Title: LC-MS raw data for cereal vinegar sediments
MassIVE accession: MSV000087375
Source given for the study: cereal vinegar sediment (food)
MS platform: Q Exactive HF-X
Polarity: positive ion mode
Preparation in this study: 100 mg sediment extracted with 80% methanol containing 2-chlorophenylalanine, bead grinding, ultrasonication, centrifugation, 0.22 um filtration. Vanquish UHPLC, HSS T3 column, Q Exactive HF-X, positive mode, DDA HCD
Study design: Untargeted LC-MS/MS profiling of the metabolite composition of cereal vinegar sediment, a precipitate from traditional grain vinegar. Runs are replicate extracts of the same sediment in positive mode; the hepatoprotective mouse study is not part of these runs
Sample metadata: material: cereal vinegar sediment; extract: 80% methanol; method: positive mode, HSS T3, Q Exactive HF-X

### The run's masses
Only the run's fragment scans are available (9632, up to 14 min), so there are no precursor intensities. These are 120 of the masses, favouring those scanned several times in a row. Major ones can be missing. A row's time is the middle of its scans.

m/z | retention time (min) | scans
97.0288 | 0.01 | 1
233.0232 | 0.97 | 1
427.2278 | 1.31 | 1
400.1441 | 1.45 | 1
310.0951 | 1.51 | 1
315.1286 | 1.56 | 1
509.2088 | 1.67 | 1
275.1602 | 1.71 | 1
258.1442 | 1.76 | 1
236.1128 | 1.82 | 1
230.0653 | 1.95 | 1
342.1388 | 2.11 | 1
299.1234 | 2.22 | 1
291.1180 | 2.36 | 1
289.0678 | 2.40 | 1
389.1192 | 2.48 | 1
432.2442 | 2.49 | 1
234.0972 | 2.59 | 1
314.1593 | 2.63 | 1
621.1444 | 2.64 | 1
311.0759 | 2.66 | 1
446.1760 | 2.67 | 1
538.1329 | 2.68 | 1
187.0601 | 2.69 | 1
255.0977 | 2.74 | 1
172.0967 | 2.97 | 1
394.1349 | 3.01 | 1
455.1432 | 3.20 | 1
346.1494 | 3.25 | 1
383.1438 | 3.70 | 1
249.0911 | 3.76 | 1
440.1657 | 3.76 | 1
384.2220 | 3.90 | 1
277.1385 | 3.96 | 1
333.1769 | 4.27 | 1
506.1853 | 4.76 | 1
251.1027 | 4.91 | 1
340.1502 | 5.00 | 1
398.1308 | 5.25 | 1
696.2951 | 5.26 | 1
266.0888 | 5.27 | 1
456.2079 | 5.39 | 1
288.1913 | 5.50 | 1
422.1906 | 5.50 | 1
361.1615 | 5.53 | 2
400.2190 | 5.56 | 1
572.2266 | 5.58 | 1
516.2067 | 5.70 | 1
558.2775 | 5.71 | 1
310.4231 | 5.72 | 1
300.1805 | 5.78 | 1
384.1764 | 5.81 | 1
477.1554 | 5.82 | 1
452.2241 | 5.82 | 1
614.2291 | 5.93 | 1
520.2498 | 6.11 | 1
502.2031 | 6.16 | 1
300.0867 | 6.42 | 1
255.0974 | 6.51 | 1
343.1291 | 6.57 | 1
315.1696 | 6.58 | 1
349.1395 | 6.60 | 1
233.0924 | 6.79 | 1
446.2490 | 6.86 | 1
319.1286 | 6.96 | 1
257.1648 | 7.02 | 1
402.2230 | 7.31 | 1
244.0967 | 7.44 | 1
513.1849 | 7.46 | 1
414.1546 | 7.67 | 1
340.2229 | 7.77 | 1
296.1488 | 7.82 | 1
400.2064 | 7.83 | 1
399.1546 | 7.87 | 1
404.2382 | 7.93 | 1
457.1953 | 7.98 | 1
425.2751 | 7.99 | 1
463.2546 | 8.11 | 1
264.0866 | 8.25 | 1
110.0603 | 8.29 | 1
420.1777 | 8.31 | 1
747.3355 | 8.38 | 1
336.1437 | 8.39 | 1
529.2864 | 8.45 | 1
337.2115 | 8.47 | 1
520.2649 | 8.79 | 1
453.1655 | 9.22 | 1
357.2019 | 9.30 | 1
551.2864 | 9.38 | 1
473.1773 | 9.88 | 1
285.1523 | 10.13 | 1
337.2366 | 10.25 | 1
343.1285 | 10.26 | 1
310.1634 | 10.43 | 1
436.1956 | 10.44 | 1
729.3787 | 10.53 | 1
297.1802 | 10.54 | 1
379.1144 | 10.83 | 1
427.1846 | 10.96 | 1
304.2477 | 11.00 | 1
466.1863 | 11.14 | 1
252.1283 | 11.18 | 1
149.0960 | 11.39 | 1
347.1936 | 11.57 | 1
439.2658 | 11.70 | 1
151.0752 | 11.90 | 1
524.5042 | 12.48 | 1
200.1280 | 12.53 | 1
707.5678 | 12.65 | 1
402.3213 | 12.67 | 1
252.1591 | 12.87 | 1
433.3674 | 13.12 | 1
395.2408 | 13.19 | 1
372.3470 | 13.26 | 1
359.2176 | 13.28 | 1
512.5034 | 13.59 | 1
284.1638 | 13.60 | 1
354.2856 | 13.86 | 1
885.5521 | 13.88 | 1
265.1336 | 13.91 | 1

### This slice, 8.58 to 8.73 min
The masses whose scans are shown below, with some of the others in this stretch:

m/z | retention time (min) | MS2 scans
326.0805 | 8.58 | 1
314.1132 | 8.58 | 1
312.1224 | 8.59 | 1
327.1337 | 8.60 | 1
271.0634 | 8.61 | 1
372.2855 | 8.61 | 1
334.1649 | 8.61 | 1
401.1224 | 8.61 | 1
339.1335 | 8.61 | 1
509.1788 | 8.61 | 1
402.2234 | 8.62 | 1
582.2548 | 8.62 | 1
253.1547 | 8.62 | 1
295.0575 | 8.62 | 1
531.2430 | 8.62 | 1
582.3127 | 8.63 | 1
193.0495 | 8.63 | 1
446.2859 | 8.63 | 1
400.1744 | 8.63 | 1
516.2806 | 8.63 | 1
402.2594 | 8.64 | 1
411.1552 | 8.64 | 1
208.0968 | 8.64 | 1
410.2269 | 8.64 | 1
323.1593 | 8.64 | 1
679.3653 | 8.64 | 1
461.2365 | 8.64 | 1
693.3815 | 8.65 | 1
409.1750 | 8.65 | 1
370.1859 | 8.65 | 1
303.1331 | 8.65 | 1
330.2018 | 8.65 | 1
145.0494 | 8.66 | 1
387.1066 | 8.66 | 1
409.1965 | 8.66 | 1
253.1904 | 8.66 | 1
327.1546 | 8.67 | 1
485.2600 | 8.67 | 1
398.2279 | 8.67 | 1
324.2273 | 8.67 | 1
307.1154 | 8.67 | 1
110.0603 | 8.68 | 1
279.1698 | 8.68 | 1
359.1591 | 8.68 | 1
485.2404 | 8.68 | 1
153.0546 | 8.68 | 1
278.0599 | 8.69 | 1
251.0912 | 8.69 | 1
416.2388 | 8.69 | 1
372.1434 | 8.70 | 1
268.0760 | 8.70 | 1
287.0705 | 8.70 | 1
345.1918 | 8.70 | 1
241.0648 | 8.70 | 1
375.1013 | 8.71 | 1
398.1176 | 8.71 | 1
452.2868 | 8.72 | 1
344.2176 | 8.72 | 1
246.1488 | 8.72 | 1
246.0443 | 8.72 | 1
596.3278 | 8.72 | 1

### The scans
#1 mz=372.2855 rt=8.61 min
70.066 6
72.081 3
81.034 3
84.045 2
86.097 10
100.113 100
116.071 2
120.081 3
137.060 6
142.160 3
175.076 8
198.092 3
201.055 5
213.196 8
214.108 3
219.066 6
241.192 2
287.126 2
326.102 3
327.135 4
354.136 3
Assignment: C19H38N3O4+; most likely C19H37N3O4 as [M+H]+. No structure assigned. Confidence 0.99.
Annotated peaks:
- 70.066 C4H8N+
- 86.097 C5H12N+
- 100.113 C6H14N+
- 137.060 C8H9O2+
- 175.076 C11H11O2+
- 213.196 C12H25N2O+ (loss of C7H13NO3)

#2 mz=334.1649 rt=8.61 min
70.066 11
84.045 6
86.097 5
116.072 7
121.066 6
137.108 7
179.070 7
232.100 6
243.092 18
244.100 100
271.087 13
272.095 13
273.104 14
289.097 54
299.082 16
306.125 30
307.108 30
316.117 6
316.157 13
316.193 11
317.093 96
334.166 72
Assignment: Likely metal adduct ion. Confidence 0.53.

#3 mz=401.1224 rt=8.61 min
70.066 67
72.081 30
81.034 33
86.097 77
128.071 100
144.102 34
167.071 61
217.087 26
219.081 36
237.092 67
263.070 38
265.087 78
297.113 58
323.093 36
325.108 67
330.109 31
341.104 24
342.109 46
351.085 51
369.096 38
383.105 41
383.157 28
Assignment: Mass differences fit C2H4O2 to 341.104. Small ions: 144.102 C7H14NO2+, 128.071 C6H10NO2+, 86.097 C5H12N+, 81.034 C5H5O+, 72.081 C4H10N+, 70.066 C4H8N+. Often a marker: 86.097 (leucine or isoleucine immonium), 70.066 (proline immonium); isomers are possible. No formula scored well. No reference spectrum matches.

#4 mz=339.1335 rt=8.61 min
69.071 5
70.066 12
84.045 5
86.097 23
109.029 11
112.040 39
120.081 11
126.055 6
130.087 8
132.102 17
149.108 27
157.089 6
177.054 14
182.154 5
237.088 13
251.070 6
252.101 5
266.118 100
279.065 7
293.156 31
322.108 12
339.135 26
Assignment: Tentative composition C19H19N2O4+. Confidence 0.70.
Annotated peaks:
- 69.071 C5H9+
- 70.066 C4H8N+
- 84.045 C4H6NO+
- 86.097 C5H12N+
- 109.029 C6H5O2+
- 112.040 C5H6NO2+
- 120.081 C8H10N+
- 126.055 C6H8NO2+
- 130.087 C6H12NO2+
- 149.108 C9H13N2+ (loss of C10H6O4)
- 177.054 C10H9O3+ (loss of C9H10N2O)
- 237.088 C11H13N2O4+ (loss of C8H6)
- 266.118 C17H16NO2+ (loss of C2H3NO2)
- 322.108 C19H16NO4+ (loss of NH3)
- 339.135 C19H19N2O4+ (precursor)

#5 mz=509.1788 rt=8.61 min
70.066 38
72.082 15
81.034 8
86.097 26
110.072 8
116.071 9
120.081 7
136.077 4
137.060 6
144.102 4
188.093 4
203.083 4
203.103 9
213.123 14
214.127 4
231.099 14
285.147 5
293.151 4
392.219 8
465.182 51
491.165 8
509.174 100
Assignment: Small ions: 144.102 C7H14NO2+, 120.081 C8H10N+, 116.071 C5H10NO2+, 110.072 C5H8N3+, 86.097 C5H12N+, 81.034 C5H5O+, 72.082 C4H10N+. Often a marker: 110.072 (histidine immonium), 86.097 (leucine or isoleucine immonium); isomers are possible. No formula scored well. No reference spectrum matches.

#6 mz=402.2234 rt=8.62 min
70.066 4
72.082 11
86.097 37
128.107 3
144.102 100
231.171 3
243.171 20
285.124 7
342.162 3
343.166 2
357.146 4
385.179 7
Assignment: C18H32N3O7+; most likely C18H31N3O7 as [M+H]+. No structure assigned. Confidence 0.78.
Annotated peaks:
- 70.066 C4H8N+
- 72.082 C4H10N+
- 86.097 C5H12N+
- 144.102 C7H14NO2+
- 243.171 C12H23N2O3+ (loss of C6H9NO4)
- 285.124 C16H17N2O3+

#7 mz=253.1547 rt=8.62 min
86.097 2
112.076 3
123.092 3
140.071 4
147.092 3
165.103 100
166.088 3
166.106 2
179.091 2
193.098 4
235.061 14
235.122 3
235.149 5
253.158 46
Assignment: Composition C13H21N2O3+; not identified further. Confidence 0.97.
Annotated peaks:
- 165.103 C9H13N2O+ (loss of C4H8O2)
- 193.098 C10H13N2O2+ (loss of C3H8O)
- 253.158 C13H21N2O3+ (precursor)

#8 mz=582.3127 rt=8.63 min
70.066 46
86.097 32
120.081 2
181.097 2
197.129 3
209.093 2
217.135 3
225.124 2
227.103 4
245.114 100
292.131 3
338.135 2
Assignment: Composition C27H44N5O9+; not identified further. Confidence 0.98. Likely class: Polypeptides.
Annotated peaks:
- 70.066 C4H8N+
- 86.097 C5H12N+
- 227.103 C10H15N2O4+
- 245.114 C10H17N2O5+

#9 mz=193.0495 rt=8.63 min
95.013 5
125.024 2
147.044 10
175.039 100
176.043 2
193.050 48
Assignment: C10H9O4+; most likely C10H8O4 as [M+H]+. No structure assigned. Confidence 0.96.
Annotated peaks:
- 95.013 C5H3O2+ (loss of C5H6O2)
- 147.044 C9H7O2+ (loss of CH2O2)
- 175.039 C10H7O3+ (loss of H2O)
- 193.050 C10H9O4+ (precursor)
Chance of each structure for C10H8O4 [M+H]+:
- furan-2-yl-[5-(hydroxymethyl)furan-2-yl]methanone, O=C(c1ccco1)c1ccc(CO)o1 (0.21)
- Furoin, O=C(c1ccco1)C(O)c1ccco1 (0.07)
- none of these (0.72)

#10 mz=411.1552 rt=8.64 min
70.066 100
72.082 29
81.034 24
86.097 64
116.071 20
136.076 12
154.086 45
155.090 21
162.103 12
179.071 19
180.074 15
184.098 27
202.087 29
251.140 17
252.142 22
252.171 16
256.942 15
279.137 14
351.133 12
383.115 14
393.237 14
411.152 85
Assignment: Small ions: 162.103 C9H12N3+, 136.076 C8H10NO+, 116.071 C5H10NO2+, 86.097 C5H12N+, 81.034 C5H5O+, 72.082 C4H10N+, 70.066 C4H8N+. Often a marker: 86.097 (leucine or isoleucine immonium), 70.066 (proline immonium); isomers are possible. No formula scored well. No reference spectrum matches.

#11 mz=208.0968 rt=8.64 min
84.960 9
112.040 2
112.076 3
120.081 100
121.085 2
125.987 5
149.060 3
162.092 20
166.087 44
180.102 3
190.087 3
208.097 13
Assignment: [M+H]+ of N-acetylphenylalanine (C11H13NO3); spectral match. CC(=O)NC(Cc1ccccc1)C(=O)O.
Annotated peaks:
- 120.081 C8H10N+ phenylalanine immonium
- 149.060 C9H9O2+ (loss of C2H5NO)
- 162.092 C10H12NO+ (loss of CH2O2)
- 166.087 C9H12NO2+ (loss of C2H2O)
- 208.097 C11H14NO3+ (precursor)

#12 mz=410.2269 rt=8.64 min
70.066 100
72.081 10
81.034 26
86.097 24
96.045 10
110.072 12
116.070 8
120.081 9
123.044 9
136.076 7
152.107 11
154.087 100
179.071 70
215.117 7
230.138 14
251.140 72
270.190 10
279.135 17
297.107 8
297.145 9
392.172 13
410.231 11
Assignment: C20H32N3O6+; most likely C20H31N3O6 as [M+H]+. No structure assigned. Confidence 0.93.
Annotated peaks:
- 70.066 C4H8N+
- 72.081 C4H10N+
- 81.034 C5H5O+
- 86.097 C5H12N+
- 96.045 C5H6NO+
- 110.072 C5H8N3+
- 116.070 C5H10NO2+
- 120.081 C8H10N+
- 123.044 C7H7O2+
- 136.076 C8H10NO+
- 152.107 C9H14NO+
- 154.087 C8H12NO2+
- 179.071 C10H11O3+
- 251.140 C13H19N2O3+ (loss of C7H13NO3)
- 279.135 C14H19N2O4+ (loss of C6H13NO2)
- 297.145 C14H21N2O5+ (loss of C6H11NO)
- 410.231 C20H32N3O6+ (precursor)

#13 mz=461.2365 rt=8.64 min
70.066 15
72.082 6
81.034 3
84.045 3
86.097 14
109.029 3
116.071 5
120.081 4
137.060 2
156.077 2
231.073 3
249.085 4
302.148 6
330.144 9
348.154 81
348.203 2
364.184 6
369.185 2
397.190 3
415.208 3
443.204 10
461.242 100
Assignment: C21H34N4NaO6+; most likely C21H34N4O6 as [M+Na]+. No structure assigned. Confidence 0.92.
Annotated peaks:
- 70.066 C4H8N+
- 72.082 C4H10N+
- 81.034 C5H5O+
- 86.097 C5H12N+
- 116.071 C5H10NO2+
- 120.081 C8H10N+
- 231.073 C7H11N4O5+
- 330.144 C15H21N3NaO4+ (loss of C6H13NO2)
- 348.154 C15H23N3NaO5+ (loss of C6H11NO)
- 461.242 C21H34N4NaO6+ (precursor)

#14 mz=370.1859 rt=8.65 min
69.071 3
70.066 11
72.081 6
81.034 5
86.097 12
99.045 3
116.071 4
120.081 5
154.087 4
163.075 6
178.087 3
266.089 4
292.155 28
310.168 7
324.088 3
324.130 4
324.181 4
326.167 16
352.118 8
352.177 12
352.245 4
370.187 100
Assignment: Composition C18H28NO7+; not identified further. Confidence 0.98.
Annotated peaks:
- 69.071 C5H9+
- 70.066 C4H8N+
- 72.081 C4H10N+
- 81.034 C5H5O+
- 86.097 C5H12N+
- 99.045 C5H7O2+
- 116.071 C5H10NO2+
- 120.081 C8H10N+
- 154.087 C8H12NO2+
- 163.075 C10H11O2+
- 178.087 C10H12NO2+ (loss of C8H16O5)
- 292.155 C16H22NO4+ (loss of C2H6O3)
- 352.177 C18H26NO6+ (loss of H2O)
- 370.187 C18H28NO7+ (precursor)

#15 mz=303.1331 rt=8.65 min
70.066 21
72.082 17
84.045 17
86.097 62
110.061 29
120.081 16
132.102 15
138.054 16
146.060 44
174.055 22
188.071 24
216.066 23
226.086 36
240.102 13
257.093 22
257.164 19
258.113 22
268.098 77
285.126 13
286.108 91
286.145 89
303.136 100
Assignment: Composition C16H19N2O4+; not identified further. Confidence 0.99.
Annotated peaks:
- 70.066 C4H8N+
- 72.082 C4H10N+
- 84.045 C4H6NO+
- 86.097 C5H12N+
- 110.061 C6H8NO+ (loss of C10H11NO3)
- 120.081 C8H10N+ (loss of C8H9NO4)
- 132.102 C6H14NO2+ (loss of C10H5NO2)
- 146.060 C9H8NO+ (loss of C7H11NO3)
- 174.055 C10H8NO2+ (loss of C6H11NO2)
- 188.071 C11H10NO2+ (loss of C5H9NO2)
- 216.066 C12H10NO3+ (loss of C4H9NO)
- 226.086 C14H12NO2+ (loss of C2H7NO2)
- 257.093 C14H13N2O3+ (loss of C2H6O)
- 268.098 C16H14NO3+ (loss of H2O + NH3)
- 286.108 C16H16NO4+ (loss of NH3)
- 303.136 C16H19N2O4+ (precursor)

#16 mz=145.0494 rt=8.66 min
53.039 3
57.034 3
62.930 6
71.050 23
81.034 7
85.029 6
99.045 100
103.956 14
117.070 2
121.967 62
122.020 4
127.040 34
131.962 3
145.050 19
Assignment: Composition C6H9O4+; not identified further. Confidence 0.99.
Annotated peaks:
- 71.050 C4H7O+ (loss of C2H2O3)
- 81.034 C5H5O+ (loss of CH2O2 + H2O)
- 85.029 C4H5O2+ (loss of C2H4O2)
- 99.045 C5H7O2+ (loss of CH2O2)
- 127.040 C6H7O3+ (loss of H2O)
- 145.050 C6H9O4+ (precursor)

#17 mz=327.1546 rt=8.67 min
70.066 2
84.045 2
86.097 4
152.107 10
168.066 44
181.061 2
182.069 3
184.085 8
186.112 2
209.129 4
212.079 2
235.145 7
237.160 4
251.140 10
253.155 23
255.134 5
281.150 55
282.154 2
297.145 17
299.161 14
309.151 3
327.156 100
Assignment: C15H23N2O6+; most likely C15H22N2O6 as [M+H]+. No structure assigned. Confidence 0.85.
Annotated peaks:
- 86.097 C5H12N+
- 152.107 C9H14NO+ (loss of C6H9NO5)
- 168.066 C8H10NO3+ (loss of C7H13NO3)
- 184.085 C8H12N2O3+•
- 209.129 C11H17N2O2+ (loss of C4H6O4)
- 235.145 C13H19N2O2+ (loss of C2H4O4)
- 237.160 C13H21N2O2+ (loss of C2H2O4)
- 251.140 C13H19N2O3+ (loss of C2H4O3)
- 253.155 C13H21N2O3+ (loss of C2H2O3)
- 255.134 C12H19N2O4+ (loss of C3H4O2)
- 281.150 C14H21N2O4+ (loss of CH2O2)
- 297.145 C14H21N2O5+ (loss of CH2O)
- 299.161 C14H23N2O5+ (loss of CO)
- 327.156 C15H23N2O6+ (precursor)

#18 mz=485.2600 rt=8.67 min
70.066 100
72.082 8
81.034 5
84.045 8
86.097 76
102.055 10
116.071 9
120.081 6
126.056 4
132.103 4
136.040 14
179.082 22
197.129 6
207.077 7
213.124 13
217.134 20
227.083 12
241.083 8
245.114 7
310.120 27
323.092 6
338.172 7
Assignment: Small ions: 120.081 C8H10N+, 116.071 C5H10NO2+, 102.055 C4H8NO2+, 86.097 C5H12N+, 84.045 C4H6NO+, 81.034 C5H5O+, 72.082 C4H10N+, 70.066 C4H8N+. Often a marker: 86.097 (leucine or isoleucine immonium), 70.066 (proline immonium); isomers are possible. Candidate ion formulas, none certain: C22H37N4O8+, score 0.25. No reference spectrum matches.

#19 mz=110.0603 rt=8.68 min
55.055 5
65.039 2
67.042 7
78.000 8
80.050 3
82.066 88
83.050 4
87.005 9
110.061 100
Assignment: Composition C6H8NO+; not identified further. Possibly formed in the source. Confidence 0.92.
Annotated peaks:
- 55.055 C4H7+ (loss of C2HNO)
- 82.066 C5H8N+ (loss of CO)
- 83.050 C5H7O+ (loss of HCN)
- 110.061 C6H8NO+ (precursor)

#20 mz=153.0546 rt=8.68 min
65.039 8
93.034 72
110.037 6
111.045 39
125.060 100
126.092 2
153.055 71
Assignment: Neutral formula C8H8O3 ([M+H]+); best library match Vanillin, SMILES COc1cc(C=O)ccc1O. The isomer 3-Methylsalicylic acid (Cc1cccc(C(=O)O)c1O) fits about as well.
Annotated peaks:
- 65.039 C5H5+ (loss of C3H4O3)
- 93.034 C6H5O+ (loss of C2H4O2)
- 111.045 C6H7O2+ (loss of C2H2O)
- 125.060 C7H9O2+ (loss of CO)
- 153.055 C8H9O3+ (precursor)

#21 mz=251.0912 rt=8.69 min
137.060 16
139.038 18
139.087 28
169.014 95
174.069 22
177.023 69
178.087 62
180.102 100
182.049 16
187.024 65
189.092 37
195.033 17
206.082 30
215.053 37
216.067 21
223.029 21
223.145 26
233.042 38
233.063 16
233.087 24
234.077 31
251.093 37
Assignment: Small ions: 139.087 C7H11N2O+, 137.060 C8H9O2+. No formula scored well. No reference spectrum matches.

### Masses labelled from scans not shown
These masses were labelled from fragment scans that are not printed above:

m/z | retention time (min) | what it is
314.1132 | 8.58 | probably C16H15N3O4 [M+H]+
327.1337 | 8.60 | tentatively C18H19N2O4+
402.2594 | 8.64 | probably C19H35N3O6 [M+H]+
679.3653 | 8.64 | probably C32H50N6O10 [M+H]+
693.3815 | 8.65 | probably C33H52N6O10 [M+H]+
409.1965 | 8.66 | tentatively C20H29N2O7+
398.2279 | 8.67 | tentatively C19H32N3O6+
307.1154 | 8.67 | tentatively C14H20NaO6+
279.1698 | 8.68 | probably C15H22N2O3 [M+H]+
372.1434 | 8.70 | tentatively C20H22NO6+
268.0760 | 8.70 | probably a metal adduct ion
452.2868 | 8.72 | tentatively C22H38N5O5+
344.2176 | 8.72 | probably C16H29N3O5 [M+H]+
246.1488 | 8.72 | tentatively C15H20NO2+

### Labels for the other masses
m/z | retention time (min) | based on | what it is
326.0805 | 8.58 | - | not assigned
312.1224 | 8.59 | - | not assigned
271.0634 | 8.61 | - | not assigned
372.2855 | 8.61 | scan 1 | probably C19H37N3O4 [M+H]+
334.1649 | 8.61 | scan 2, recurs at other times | probably a metal adduct ion (perhaps background, or a peak's tail)
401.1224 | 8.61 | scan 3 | not assigned
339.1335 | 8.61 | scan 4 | tentatively C19H19N2O4+
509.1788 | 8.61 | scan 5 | not assigned
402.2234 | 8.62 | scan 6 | probably C18H31N3O7 [M+H]+
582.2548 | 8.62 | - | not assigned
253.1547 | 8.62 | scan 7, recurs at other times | C13H21N2O3+ (perhaps background, or a peak's tail)
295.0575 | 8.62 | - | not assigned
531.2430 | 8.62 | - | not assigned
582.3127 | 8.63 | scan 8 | C27H44N5O9+
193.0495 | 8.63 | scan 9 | probably C10H8O4 [M+H]+
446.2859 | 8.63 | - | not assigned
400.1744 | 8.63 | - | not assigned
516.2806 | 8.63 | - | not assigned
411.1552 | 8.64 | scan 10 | not assigned
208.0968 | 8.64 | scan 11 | putatively N-acetylphenylalanine, C11H13NO3 [M+H]+
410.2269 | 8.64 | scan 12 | probably C20H31N3O6 [M+H]+
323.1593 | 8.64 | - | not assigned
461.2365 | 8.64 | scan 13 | probably C21H34N4O6 [M+Na]+
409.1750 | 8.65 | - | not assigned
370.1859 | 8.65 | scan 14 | C18H28NO7+
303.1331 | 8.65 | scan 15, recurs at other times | C16H19N2O4+ (perhaps background, or a peak's tail)
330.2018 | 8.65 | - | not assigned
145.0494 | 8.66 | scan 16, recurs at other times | C6H9O4+ (perhaps background, or a peak's tail)
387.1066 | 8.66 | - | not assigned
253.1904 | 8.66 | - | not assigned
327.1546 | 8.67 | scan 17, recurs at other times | probably C15H22N2O6 [M+H]+ (perhaps background, or a peak's tail)
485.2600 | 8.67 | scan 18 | not assigned
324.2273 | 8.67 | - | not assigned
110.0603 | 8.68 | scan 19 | probably C6H8NO+
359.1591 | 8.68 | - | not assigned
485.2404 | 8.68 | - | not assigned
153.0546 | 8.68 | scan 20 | putatively Vanillin or an isomer, C8H8O3 [M+H]+
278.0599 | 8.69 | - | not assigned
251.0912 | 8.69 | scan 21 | not assigned
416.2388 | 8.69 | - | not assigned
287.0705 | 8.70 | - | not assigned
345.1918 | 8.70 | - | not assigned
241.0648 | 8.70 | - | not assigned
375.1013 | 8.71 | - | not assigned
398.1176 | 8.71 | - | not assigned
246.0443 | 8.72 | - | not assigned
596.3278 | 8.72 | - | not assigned